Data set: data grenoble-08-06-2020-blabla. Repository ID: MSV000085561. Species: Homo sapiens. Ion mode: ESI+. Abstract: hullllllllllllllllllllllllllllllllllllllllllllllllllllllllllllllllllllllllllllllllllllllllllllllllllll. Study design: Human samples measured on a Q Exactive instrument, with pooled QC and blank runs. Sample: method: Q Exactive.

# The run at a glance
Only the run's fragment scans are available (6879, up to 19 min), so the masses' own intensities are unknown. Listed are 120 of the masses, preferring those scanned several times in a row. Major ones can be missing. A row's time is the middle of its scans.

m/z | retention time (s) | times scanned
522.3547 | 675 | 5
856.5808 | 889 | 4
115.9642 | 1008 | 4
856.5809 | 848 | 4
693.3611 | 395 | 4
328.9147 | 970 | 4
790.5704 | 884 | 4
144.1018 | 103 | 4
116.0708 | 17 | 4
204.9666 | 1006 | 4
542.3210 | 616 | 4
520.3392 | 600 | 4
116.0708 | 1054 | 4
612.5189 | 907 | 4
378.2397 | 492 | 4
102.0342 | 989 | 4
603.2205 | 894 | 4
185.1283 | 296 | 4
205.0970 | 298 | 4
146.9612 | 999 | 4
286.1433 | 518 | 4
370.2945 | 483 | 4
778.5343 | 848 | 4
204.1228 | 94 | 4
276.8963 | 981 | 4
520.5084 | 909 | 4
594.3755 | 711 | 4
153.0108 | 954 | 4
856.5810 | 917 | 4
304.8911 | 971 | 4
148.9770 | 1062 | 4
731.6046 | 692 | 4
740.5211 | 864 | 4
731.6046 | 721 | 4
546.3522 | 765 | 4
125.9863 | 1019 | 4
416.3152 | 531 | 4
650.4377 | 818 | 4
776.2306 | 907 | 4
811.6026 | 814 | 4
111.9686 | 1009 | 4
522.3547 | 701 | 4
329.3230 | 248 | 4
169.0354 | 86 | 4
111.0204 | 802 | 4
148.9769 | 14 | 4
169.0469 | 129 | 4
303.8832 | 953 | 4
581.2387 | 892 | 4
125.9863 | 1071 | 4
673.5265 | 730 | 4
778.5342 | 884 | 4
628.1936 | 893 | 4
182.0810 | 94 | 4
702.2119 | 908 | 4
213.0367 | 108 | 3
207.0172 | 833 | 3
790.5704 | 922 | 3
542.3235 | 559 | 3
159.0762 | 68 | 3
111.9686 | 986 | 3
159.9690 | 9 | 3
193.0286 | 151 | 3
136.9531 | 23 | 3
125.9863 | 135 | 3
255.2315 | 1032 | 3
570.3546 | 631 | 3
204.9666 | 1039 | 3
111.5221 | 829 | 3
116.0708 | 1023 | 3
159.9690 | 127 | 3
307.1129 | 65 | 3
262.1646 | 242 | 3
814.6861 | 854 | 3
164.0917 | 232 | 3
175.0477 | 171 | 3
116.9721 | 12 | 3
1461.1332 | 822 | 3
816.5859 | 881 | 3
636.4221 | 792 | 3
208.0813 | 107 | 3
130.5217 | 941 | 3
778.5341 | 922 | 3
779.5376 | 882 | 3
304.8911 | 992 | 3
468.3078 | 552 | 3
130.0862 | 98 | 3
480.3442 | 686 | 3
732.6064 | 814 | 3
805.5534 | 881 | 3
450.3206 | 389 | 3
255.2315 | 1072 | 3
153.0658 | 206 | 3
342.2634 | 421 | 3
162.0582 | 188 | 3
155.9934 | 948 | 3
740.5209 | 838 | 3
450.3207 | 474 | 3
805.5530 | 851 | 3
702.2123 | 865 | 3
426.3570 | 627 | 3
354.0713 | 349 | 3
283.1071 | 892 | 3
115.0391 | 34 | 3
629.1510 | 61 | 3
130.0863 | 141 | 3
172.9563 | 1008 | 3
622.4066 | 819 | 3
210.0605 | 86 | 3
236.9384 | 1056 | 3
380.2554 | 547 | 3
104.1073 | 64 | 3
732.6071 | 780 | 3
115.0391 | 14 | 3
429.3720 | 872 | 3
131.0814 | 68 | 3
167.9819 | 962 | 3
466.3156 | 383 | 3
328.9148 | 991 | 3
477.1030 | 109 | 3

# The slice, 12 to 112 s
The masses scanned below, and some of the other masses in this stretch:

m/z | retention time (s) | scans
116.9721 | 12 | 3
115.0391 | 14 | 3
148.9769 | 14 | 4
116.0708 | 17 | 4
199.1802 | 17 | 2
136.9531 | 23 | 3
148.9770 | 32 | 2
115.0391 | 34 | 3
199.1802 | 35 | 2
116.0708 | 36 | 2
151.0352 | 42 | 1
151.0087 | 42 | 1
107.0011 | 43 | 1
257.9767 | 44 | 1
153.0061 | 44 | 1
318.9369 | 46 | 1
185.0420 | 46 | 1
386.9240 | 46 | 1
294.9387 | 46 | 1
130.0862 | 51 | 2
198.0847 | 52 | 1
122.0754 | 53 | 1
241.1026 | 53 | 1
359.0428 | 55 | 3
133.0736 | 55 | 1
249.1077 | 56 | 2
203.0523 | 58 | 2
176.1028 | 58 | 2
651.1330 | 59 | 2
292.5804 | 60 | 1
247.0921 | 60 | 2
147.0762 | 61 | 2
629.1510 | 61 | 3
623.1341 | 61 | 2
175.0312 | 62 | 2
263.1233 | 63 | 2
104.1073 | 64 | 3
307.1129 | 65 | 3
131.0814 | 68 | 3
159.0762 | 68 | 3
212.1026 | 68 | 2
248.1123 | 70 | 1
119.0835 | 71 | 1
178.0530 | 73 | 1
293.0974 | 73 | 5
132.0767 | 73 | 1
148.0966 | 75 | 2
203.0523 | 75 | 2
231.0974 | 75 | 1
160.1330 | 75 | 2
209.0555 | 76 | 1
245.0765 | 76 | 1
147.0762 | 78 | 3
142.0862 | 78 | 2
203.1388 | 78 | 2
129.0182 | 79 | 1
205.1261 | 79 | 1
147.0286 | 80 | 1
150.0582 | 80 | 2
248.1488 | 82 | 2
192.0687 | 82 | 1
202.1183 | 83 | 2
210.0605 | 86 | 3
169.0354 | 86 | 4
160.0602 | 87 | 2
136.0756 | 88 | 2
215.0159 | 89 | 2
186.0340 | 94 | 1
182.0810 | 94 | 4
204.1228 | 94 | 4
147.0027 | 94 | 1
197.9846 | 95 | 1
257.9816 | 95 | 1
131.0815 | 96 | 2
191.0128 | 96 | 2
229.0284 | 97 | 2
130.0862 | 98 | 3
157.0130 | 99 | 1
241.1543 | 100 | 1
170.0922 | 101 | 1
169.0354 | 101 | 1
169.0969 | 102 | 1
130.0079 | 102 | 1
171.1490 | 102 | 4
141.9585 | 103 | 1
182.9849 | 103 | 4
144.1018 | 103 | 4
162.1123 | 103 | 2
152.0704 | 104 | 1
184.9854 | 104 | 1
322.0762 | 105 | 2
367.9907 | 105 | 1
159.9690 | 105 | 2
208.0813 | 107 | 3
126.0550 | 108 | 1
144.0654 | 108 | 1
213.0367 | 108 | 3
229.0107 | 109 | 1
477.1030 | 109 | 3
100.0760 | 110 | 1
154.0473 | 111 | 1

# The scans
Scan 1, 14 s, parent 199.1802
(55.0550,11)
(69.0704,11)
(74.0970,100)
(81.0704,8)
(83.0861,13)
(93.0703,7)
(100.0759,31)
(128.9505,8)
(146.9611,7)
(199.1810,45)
Likely formula C11H22N2O ([M+H]+, ion C11H23N2O+). Estimated probability 0.89. Class: Organic carbonic acids and derivatives.
Structure candidates for C11H22N2O [M+H]+, most likely first:
3-cyclohexyl-1,1-diethylurea, CCN(CC)C(=O)NC1CCCCC1, p=0.20
none of these, p=0.80
Assigned peaks:
199.1810: C11H23N2O+ precursor
100.0759: C5H10NO+ (loss of C6H13N)
93.0703: C7H9+
83.0861: C6H11+
81.0704: C6H9+
74.0970: C4H12N+
69.0704: C5H9+
55.0550: C4H7+

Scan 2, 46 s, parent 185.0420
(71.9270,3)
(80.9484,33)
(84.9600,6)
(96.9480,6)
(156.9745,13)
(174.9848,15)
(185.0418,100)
Ion formula probably C6H10NaO5+. This ion alone may not settle the call.

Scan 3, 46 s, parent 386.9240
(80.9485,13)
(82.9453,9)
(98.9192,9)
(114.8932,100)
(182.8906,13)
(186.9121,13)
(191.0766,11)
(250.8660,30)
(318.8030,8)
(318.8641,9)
Reads as inorganic or metal-containing ion. Estimated probability 0.80.

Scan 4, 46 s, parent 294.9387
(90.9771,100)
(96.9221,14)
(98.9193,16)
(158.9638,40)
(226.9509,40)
Reads as salt cluster ion. Estimated probability 0.80.

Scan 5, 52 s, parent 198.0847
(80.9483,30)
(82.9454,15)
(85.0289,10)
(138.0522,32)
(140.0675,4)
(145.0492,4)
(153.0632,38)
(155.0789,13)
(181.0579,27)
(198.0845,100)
C6H13N3O3, seen as [M+Na]+; assigned to Citrulline, NC(=O)NCCCC(N)C(=O)O. Estimated probability 0.93. Class: Carboxylic acids and derivatives.
Structure candidates for C6H13N3O3 [M+Na]+, most likely first:
Citrulline, NC(=O)NCCCC(N)C(=O)O, p=0.93
none of these, p=0.07
Assigned peaks:
198.0845: C6H13N3NaO3+ precursor
181.0579: C6H10N2NaO3+ (loss of NH3)
155.0789: C5H12N2NaO2+ (loss of HNCO)
153.0632: C5H10N2NaO2+ (loss of CH3NO)
140.0675: C5H11NNaO2+ (loss of CH2N2O)
138.0522: C5H9NNaO2+ (loss of CH4N2O)
85.0289: C4H5O2+

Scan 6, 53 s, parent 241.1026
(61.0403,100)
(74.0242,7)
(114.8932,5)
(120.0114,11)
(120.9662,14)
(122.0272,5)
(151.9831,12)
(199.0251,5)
The ion is C7H17N2O7+. This ion alone may not settle the call. Estimated probability 0.97.
Assigned peaks:
74.0242: C2H4NO2+

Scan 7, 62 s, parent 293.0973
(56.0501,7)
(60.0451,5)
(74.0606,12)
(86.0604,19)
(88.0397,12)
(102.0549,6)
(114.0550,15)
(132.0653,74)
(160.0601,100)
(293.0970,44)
The ion is C10H17N2O8+. Estimated probability 1.00. Class: Carboxylic acids and derivatives.
Assigned peaks:
293.0970: C10H17N2O8+ precursor
160.0601: C6H10NO4+
132.0653: C5H10NO3+
114.0550: C5H8NO2+
102.0549: C4H8NO2+
88.0397: C3H6NO2+
86.0604: C4H8NO+
74.0606: C3H8NO+
60.0451: C2H6NO+
56.0501: C3H6N+

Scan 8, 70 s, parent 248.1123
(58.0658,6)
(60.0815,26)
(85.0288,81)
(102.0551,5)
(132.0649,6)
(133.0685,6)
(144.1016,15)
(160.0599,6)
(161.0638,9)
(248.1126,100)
CAR 3:1;O2, C10H17NO6, [M+H]+; acylcarnitine by its class-specific fragments.
Assigned peaks:
248.1126: C10H18NO6+ precursor
160.0599: C6H10NO4+ (loss of C4H8O2)
144.1016: C7H14NO2+
132.0649: C5H10NO3+
102.0551: C4H8NO2+
85.0288: C4H5O2+
60.0815: C3H10N+
58.0658: C3H8N+

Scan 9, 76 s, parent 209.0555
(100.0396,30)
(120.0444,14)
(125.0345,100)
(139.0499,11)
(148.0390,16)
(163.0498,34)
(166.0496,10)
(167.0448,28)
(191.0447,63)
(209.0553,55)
The ion is C9H9N2O4+. Estimated probability 0.97.
Assigned peaks:
209.0553: C9H9N2O4+ precursor
191.0447: C9H7N2O3+ (loss of H2O)
167.0448: C7H7N2O3+ (loss of C2H2O)
166.0496: C8H8NO3+ (loss of HNCO)
163.0498: C8H7N2O2+ (loss of CH2O2)
148.0390: C8H6NO2+ (loss of CH3NO2)
139.0499: C6H7N2O2+ (loss of C3H2O2)
125.0345: C5H5N2O2+ (loss of C4H4O2)
120.0444: C7H6NO+ (loss of C2H3NO3)
100.0396: C4H6NO2+

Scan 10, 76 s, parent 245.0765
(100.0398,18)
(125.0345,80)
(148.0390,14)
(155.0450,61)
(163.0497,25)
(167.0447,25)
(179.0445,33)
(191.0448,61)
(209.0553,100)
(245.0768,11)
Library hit: Pseudouridine; C9H12N2O6; [M+H]+; OCC1OC(c2cnc(O)nc2O)C(O)C1O. Stereochemistry is not determined. (Nucleosides, nucleotides, and analogues / Nucleoside and nucleotide analogues).
Assigned peaks:
245.0768: C9H13N2O6+ precursor
209.0553: C9H9N2O4+ (loss of 2 H2O)
191.0448: C9H7N2O3+ (loss of 3 H2O)
167.0447: C7H7N2O3+ (loss of C2H6O3)
163.0497: C8H7N2O2+
155.0450: C6H7N2O3+ (loss of C3H6O3)
148.0390: C8H6NO2+
125.0345: C5H5N2O2+
100.0398: C4H6NO2+

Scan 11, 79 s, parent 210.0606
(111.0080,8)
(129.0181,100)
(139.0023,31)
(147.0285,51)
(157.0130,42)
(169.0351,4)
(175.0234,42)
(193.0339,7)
C6H8O7, seen as [M+NH4]+. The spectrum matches Citric acid, O=C(O)CC(O)(CC(=O)O)C(=O)O (MSI level 2). Isomers are not excluded. Class: Organic acids and derivatives / Carboxylic acids and derivatives.
Assigned peaks:
193.0339: C6H9O7+ (loss of NH3)
175.0234: C6H7O6+ (loss of H2O + NH3)
157.0130: C6H5O5+ (loss of 2 H2O + NH3)
147.0285: C5H7O5+ (loss of CH5NO2)
129.0181: C5H5O4+
111.0080: C5H3O3+

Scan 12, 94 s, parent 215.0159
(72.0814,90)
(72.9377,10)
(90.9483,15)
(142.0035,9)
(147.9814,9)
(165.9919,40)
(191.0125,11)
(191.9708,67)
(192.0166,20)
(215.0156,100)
This mass peaks at the same time as that of scan 11, and the two masses fit one molecule, C6H8O7, as [M+NH4]+ there and [M+Na]+ here. The ion is then C6H8NaO7+.

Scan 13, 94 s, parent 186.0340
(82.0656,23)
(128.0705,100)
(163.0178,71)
By mass alone: 82.0656 C5H8N+. Formula: undetermined. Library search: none.

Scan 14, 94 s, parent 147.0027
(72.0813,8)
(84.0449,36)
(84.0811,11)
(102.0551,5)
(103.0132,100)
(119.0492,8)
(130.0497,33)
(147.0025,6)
Precursor loses CO2 to 103.0132. Formula: undetermined. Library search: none.

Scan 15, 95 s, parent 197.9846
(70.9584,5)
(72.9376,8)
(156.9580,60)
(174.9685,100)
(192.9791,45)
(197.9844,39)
Reads as inorganic or metal-containing ion. Estimated probability 0.80.

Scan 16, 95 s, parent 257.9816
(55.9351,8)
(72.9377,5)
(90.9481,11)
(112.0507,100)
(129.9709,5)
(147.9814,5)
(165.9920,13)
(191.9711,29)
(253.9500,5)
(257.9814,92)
Reads as inorganic or metal-containing ion. Estimated probability 0.80.

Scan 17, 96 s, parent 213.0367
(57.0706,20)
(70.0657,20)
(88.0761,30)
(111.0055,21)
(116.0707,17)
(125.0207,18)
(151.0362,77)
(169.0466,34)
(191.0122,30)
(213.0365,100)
Precursor loses CO2 to 169.0466. Formula: undetermined. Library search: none.

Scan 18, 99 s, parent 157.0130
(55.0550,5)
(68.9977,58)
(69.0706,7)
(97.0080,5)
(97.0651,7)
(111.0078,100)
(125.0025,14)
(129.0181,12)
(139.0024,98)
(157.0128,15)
Likely formula C6H4O5 ([M+H]+, ion C6H5O5+). Estimated probability 0.84.
Structure candidates for C6H4O5 [M+H]+, most likely first:
2-hydroxy-6-oxopyran-4-carboxylic acid, O=C(O)c1cc(O)oc(=O)c1, p=0.11
2,5-Furandicarboxylic acid, O=C(O)c1ccc(C(=O)O)o1, p=0.08
4-hydroxy-6-oxopyran-3-carboxylic acid, O=C(O)c1coc(=O)cc1O, p=0.06
4-hydroxy-6-oxopyran-2-carboxylic acid, O=C(O)c1cc(O)cc(=O)o1, p=0.05
none of these, p=0.70
Assigned peaks:
157.0128: C6H5O5+ precursor
129.0181: C5H5O4+ (loss of CO)
111.0078: C5H3O3+ (loss of CH2O2)
68.9977: C3HO2+ (loss of C3H4O3)

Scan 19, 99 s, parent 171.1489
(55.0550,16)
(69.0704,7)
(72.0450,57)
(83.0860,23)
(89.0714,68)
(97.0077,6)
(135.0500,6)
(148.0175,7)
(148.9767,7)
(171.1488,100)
Likely formula C9H18N2O ([M+H]+, ion C9H19N2O+). Estimated probability 0.89.
Structure candidates for C9H18N2O [M+H]+, most likely first:
3-Cyclohexyl-1,1-dimethylurea, CN(C)C(=O)NC1CCCCC1, p=0.48
none of these, p=0.52
Assigned peaks:
171.1488: C9H19N2O+ precursor
89.0714: C3H9N2O+ (loss of C6H10)
83.0860: C6H11+ (loss of C3H8N2O)
72.0450: C3H6NO+ (loss of C6H13N)
69.0704: C5H9+
55.0550: C4H7+

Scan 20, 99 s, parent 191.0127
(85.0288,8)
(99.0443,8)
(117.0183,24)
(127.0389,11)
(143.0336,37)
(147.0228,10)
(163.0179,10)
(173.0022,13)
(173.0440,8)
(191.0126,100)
Likely formula C5H6N2O4S ([M+H]+, ion C5H7N2O4S+). Estimated probability 0.72.
Assigned peaks:
191.0126: C5H7N2O4S+ precursor
173.0022: C5H5N2O3S+ (loss of H2O)
163.0179: C4H7N2O3S+ (loss of CO)
147.0228: C4H7N2O2S+ (loss of CO2)
117.0183: C4H5O4+ (loss of CH2N2S)
99.0443: C5H7O2+ (loss of N2O2S)
85.0288: C4H5O2+

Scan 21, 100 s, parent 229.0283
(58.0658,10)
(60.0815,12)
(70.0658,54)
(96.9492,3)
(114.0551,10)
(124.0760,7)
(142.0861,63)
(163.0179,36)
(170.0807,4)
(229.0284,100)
By mass alone: 114.0551 C5H8NO2+, 70.0658 C4H8N+. Often a marker: 70.0658 (proline immonium); isomers are possible. Formula: undetermined. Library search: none.

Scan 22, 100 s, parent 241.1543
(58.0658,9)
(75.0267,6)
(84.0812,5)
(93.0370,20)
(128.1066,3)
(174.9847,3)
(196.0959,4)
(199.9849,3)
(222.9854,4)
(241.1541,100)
Ion formula probably C12H21N2O3+. This ion alone may not settle the call.

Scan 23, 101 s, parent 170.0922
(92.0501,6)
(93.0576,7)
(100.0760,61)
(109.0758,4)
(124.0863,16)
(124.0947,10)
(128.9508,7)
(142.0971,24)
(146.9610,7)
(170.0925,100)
The ion is C7H12N3O2+. Estimated probability 0.99.
Assigned peaks:
170.0925: C7H12N3O2+ precursor
142.0971: C6H12N3O+ (loss of CO)
124.0863: C6H10N3+ (loss of CH2O2)
109.0758: C6H9N2+ (loss of CH3NO2)
100.0760: C5H10NO+ (loss of C2H2N2O)
93.0576: C6H7N+•
92.0501: C6H6N+ (loss of CH6N2O2)

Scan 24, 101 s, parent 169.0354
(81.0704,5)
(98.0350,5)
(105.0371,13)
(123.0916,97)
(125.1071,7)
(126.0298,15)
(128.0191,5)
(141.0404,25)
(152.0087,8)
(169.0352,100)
The ion is C5H5N4O3+.

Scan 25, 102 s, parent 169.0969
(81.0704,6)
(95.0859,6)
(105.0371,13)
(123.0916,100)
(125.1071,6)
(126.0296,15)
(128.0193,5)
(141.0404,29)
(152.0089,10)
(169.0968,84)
Likely formula C8H12N2O2 ([M+H]+, ion C8H13N2O2+). Estimated probability 0.78.
Assigned peaks:
169.0968: C8H13N2O2+ precursor
125.1071: C7H13N2+ (loss of CO2)
123.0916: C7H11N2+ (loss of CH2O2)
95.0859: C7H11+ (loss of CH2N2O2)
81.0704: C6H9+ (loss of C2H4N2O2)

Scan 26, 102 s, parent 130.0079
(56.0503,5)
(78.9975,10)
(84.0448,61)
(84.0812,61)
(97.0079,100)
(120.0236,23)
Probably not a sample metabolite as such: aluminium adduct ion, AlC3H5NO3+. Estimated probability 0.52.

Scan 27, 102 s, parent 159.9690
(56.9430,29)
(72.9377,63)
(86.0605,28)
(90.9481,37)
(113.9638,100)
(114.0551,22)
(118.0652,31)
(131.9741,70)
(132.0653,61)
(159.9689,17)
Reads as inorganic or metal-containing ion. Estimated probability 0.80.

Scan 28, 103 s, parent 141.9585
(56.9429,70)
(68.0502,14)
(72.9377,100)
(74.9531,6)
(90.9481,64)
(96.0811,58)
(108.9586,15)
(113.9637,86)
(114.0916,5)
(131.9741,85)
Reads as inorganic or metal-containing ion. Estimated probability 0.80.

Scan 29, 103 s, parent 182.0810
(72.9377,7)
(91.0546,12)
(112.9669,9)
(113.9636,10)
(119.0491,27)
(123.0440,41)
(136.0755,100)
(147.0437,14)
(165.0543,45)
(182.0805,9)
Likely Tyrosine, NC(Cc1ccc(O)cc1)C(=O)O (C9H11NO3, [M+H]+). Estimated probability 0.89. Class: Carboxylic acids and derivatives.
Structure candidates for C9H11NO3 [M+H]+, most likely first:
Tyrosine, NC(Cc1ccc(O)cc1)C(=O)O, p=0.89
none of these, p=0.11
Assigned peaks:
182.0805: C9H12NO3+ precursor
165.0543: C9H9O3+ (loss of NH3)
147.0437: C9H7O2+ (loss of H2O + NH3)
136.0755: C8H10NO+ tyrosine immonium
123.0440: C7H7O2+ (loss of C2H5NO)
119.0491: C8H7O+ (loss of CH5NO2)
91.0546: C7H7+ benzyl/tropylium

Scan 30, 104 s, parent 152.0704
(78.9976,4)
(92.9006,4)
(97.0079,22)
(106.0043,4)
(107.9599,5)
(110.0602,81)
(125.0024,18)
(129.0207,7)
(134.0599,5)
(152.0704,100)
[M+H]+ of C8H9NO2; probably Acetaminophen, CC(=O)Nc1ccc(O)cc1 or a near isomer. Estimated probability 0.71.
Structure candidates for C8H9NO2 [M+H]+, most likely first:
Acetaminophen, CC(=O)Nc1ccc(O)cc1, p=0.41
none of these, p=0.59
Assigned peaks:
152.0704: C8H10NO2+ precursor
134.0599: C8H8NO+ (loss of H2O)
110.0602: C6H8NO+ (loss of C2H2O)

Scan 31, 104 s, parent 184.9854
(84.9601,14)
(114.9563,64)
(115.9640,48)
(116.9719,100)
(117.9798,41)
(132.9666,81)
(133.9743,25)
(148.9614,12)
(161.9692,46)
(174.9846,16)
Reads as inorganic or metal-containing ion. Estimated probability 0.80.

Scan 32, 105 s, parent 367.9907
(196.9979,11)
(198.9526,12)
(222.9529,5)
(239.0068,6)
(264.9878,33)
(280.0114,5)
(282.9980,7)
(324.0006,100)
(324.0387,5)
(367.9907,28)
Probably not a sample metabolite as such: iron adduct ion, FeC9H14NO11+. Estimated probability 0.80.

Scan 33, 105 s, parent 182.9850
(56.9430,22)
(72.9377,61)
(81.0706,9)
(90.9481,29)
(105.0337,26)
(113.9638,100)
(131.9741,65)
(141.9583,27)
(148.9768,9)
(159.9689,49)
Reads as inorganic or metal-containing ion. This scan alone may not settle the call. Estimated probability 0.78.

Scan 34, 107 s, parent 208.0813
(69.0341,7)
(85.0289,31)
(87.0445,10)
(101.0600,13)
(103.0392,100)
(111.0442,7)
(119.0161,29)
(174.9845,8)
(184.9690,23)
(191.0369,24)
Likely formula C7H10O6 ([M+NH4]+, ion C7H14NO6+). Estimated probability 0.81.
Assigned peaks:
111.0442: C6H7O2+
103.0392: C4H7O3+
101.0600: C5H9O2+
87.0445: C4H7O2+
85.0289: C4H5O2+
69.0341: C4H5O+

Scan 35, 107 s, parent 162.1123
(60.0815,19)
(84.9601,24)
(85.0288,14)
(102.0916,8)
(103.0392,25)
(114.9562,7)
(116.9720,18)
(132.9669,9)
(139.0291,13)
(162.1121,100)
The ion is C7H16NO3+. This scan alone may not settle the call.

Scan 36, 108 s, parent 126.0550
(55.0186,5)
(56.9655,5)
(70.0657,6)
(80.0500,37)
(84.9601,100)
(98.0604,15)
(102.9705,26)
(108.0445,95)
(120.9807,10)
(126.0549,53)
Likely formula C6H7NO2 ([M+H]+, ion C6H8NO2+). Estimated probability 0.94. Class: Phenols.
Structure candidates for C6H7NO2 [M+H]+, most likely first:
4-aminobenzene-1,3-diol, Nc1ccc(O)cc1O, p=0.09
4-Aminocatechol, Nc1ccc(O)c(O)c1, p=0.09
3-aminobenzene-1,2-diol, Nc1cccc(O)c1O, p=0.07
2-aminobenzene-1,3-diol, Nc1c(O)cccc1O, p=0.05
aminohydroquinone, Nc1cc(O)ccc1O, p=0.04
none of these, p=0.66
Assigned peaks:
126.0549: C6H8NO2+ precursor
108.0445: C6H6NO+ (loss of H2O)
98.0604: C5H8NO+ (loss of CO)
80.0500: C5H6N+ (loss of CH2O2)
70.0657: C4H8N+ (loss of C2O2)
55.0186: C3H3O+ (loss of C3H5NO)

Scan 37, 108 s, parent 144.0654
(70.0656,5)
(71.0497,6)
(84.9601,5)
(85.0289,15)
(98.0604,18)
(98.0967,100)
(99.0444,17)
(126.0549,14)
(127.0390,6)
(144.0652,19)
The ion is C6H10NO3+.

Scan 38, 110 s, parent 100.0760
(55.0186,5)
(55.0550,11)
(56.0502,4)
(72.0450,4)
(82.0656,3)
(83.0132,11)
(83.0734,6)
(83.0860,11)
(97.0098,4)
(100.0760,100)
The ion is C5H10NO+. Estimated probability 0.90.
Assigned peaks:
100.0760: C5H10NO+ precursor
82.0656: C5H8N+ (loss of H2O)
72.0450: C3H6NO+ (loss of C2H4)
56.0502: C3H6N+ (loss of C2H4O)
55.0550: C4H7+ (loss of CH3NO)
55.0186: C3H3O+ (loss of C2H7N)

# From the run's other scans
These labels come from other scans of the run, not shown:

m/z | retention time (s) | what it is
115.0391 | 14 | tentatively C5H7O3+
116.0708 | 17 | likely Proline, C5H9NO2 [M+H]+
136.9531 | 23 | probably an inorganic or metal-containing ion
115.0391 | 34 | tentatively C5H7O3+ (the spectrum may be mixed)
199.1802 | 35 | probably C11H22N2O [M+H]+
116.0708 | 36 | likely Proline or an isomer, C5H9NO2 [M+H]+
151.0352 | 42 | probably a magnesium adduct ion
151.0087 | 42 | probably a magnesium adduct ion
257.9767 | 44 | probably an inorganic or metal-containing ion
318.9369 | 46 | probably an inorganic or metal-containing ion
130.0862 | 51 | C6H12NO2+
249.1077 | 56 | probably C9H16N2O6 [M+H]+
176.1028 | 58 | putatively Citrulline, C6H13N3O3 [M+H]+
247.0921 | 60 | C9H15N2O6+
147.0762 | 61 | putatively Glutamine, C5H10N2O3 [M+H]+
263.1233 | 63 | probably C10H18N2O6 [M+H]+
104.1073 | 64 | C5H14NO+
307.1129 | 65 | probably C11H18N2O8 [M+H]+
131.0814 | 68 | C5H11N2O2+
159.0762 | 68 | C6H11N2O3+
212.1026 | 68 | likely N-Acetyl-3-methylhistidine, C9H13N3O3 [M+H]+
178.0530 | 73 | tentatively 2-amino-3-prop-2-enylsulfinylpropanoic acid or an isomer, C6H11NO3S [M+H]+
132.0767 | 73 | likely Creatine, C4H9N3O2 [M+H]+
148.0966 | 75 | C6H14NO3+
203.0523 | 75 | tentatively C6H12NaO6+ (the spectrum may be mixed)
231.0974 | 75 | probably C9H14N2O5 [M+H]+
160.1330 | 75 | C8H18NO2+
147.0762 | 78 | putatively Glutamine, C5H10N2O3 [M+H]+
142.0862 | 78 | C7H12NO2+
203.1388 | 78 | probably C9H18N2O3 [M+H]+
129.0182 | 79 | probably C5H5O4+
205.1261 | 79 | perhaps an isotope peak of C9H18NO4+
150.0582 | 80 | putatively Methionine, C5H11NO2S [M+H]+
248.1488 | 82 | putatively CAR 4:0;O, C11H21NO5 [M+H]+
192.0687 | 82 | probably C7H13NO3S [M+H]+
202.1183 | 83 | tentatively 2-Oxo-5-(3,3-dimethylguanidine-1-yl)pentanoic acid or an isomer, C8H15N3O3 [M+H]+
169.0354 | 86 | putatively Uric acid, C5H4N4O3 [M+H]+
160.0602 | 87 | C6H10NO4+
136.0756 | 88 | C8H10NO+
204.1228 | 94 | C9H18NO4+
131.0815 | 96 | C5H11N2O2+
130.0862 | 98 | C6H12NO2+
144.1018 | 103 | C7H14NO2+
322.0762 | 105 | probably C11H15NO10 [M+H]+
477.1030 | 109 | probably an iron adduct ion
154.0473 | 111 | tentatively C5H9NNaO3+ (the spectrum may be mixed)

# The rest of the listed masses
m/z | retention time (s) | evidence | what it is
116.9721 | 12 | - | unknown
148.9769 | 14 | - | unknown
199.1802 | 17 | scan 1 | probably C11H22N2O [M+H]+
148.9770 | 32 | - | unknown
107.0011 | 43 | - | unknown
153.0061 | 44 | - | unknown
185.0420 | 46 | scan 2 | tentatively C6H10NaO5+
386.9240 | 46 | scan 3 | probably an inorganic or metal-containing ion
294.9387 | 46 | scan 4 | probably a salt cluster ion
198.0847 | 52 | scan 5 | Citrulline, C6H13N3O3 [M+Na]+
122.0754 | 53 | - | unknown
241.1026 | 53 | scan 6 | probably C7H17N2O7+
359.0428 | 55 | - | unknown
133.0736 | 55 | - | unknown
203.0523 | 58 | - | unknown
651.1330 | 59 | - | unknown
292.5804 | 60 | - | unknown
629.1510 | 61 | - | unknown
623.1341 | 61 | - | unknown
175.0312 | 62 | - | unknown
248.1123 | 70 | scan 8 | CAR 3:1;O2, C10H17NO6 [M+H]+
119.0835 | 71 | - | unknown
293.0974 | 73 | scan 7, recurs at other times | C10H17N2O8+ (perhaps background, or a peak's tail)
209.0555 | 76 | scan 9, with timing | probably [M+H-2H2O]+ of the molecule that gives 245.0765 (putatively Pseudouridine)
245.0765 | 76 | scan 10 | putatively Pseudouridine, C9H12N2O6 [M+H]+
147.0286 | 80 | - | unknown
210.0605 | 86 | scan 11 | putatively Citric acid, C6H8O7 [M+NH4]+
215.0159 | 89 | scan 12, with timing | probably [M+Na]+ of the molecule that gives 210.0605 (putatively Citric acid)
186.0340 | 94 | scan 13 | unknown
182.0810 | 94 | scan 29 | likely Tyrosine, C9H11NO3 [M+H]+
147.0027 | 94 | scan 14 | unknown
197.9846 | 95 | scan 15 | probably an inorganic or metal-containing ion
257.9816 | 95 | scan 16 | probably an inorganic or metal-containing ion
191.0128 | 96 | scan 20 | probably C5H6N2O4S [M+H]+
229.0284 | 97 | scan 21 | unknown
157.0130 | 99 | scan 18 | probably C6H4O5 [M+H]+
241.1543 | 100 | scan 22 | tentatively C12H21N2O3+
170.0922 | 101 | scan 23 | C7H12N3O2+
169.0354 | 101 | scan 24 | probably C5H5N4O3+
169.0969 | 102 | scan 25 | probably C8H12N2O2 [M+H]+
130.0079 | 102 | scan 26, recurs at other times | probably an aluminium adduct ion (perhaps background, or a peak's tail)
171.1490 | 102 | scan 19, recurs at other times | probably C9H18N2O [M+H]+ (perhaps background, or a peak's tail)
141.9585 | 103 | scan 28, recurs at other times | probably an inorganic or metal-containing ion (perhaps background, or a peak's tail)
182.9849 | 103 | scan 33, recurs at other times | probably an inorganic or metal-containing ion (perhaps background, or a peak's tail)
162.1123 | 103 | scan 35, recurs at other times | probably C7H16NO3+ (perhaps background, or a peak's tail)
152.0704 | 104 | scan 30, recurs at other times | likely Acetaminophen or an isomer, C8H9NO2 [M+H]+ (perhaps background, or a peak's tail)
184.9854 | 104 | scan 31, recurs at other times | probably an inorganic or metal-containing ion (perhaps background, or a peak's tail)
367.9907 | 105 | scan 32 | probably an iron adduct ion
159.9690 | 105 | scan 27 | probably an inorganic or metal-containing ion
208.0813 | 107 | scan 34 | probably C7H10O6 [M+NH4]+
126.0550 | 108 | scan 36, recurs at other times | probably C6H7NO2 [M+H]+ (perhaps background, or a peak's tail)
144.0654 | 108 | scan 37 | probably C6H10NO3+
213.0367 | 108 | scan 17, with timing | probably [M+Na]+ of the molecule that gives 208.0813 (C7H10O6)
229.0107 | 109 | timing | probably [M+K]+ of the molecule that gives 208.0813 (C7H10O6)
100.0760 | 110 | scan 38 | C5H10NO+

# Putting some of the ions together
- At 76 s, 2 masses probably come from one molecule, putatively Pseudouridine (C9H12N2O6): 245.0765 [M+H]+ and 209.0555 [M+H-2H2O]+.
- At 86 s, 2 masses probably come from one molecule, putatively Citric acid (C6H8O7): 210.0605 [M+NH4]+ and 215.0159 [M+Na]+.
- At 107 s, 3 masses probably come from one molecule, C7H10O6: 208.0813 [M+NH4]+, 213.0367 [M+Na]+ and 229.0107 [M+K]+.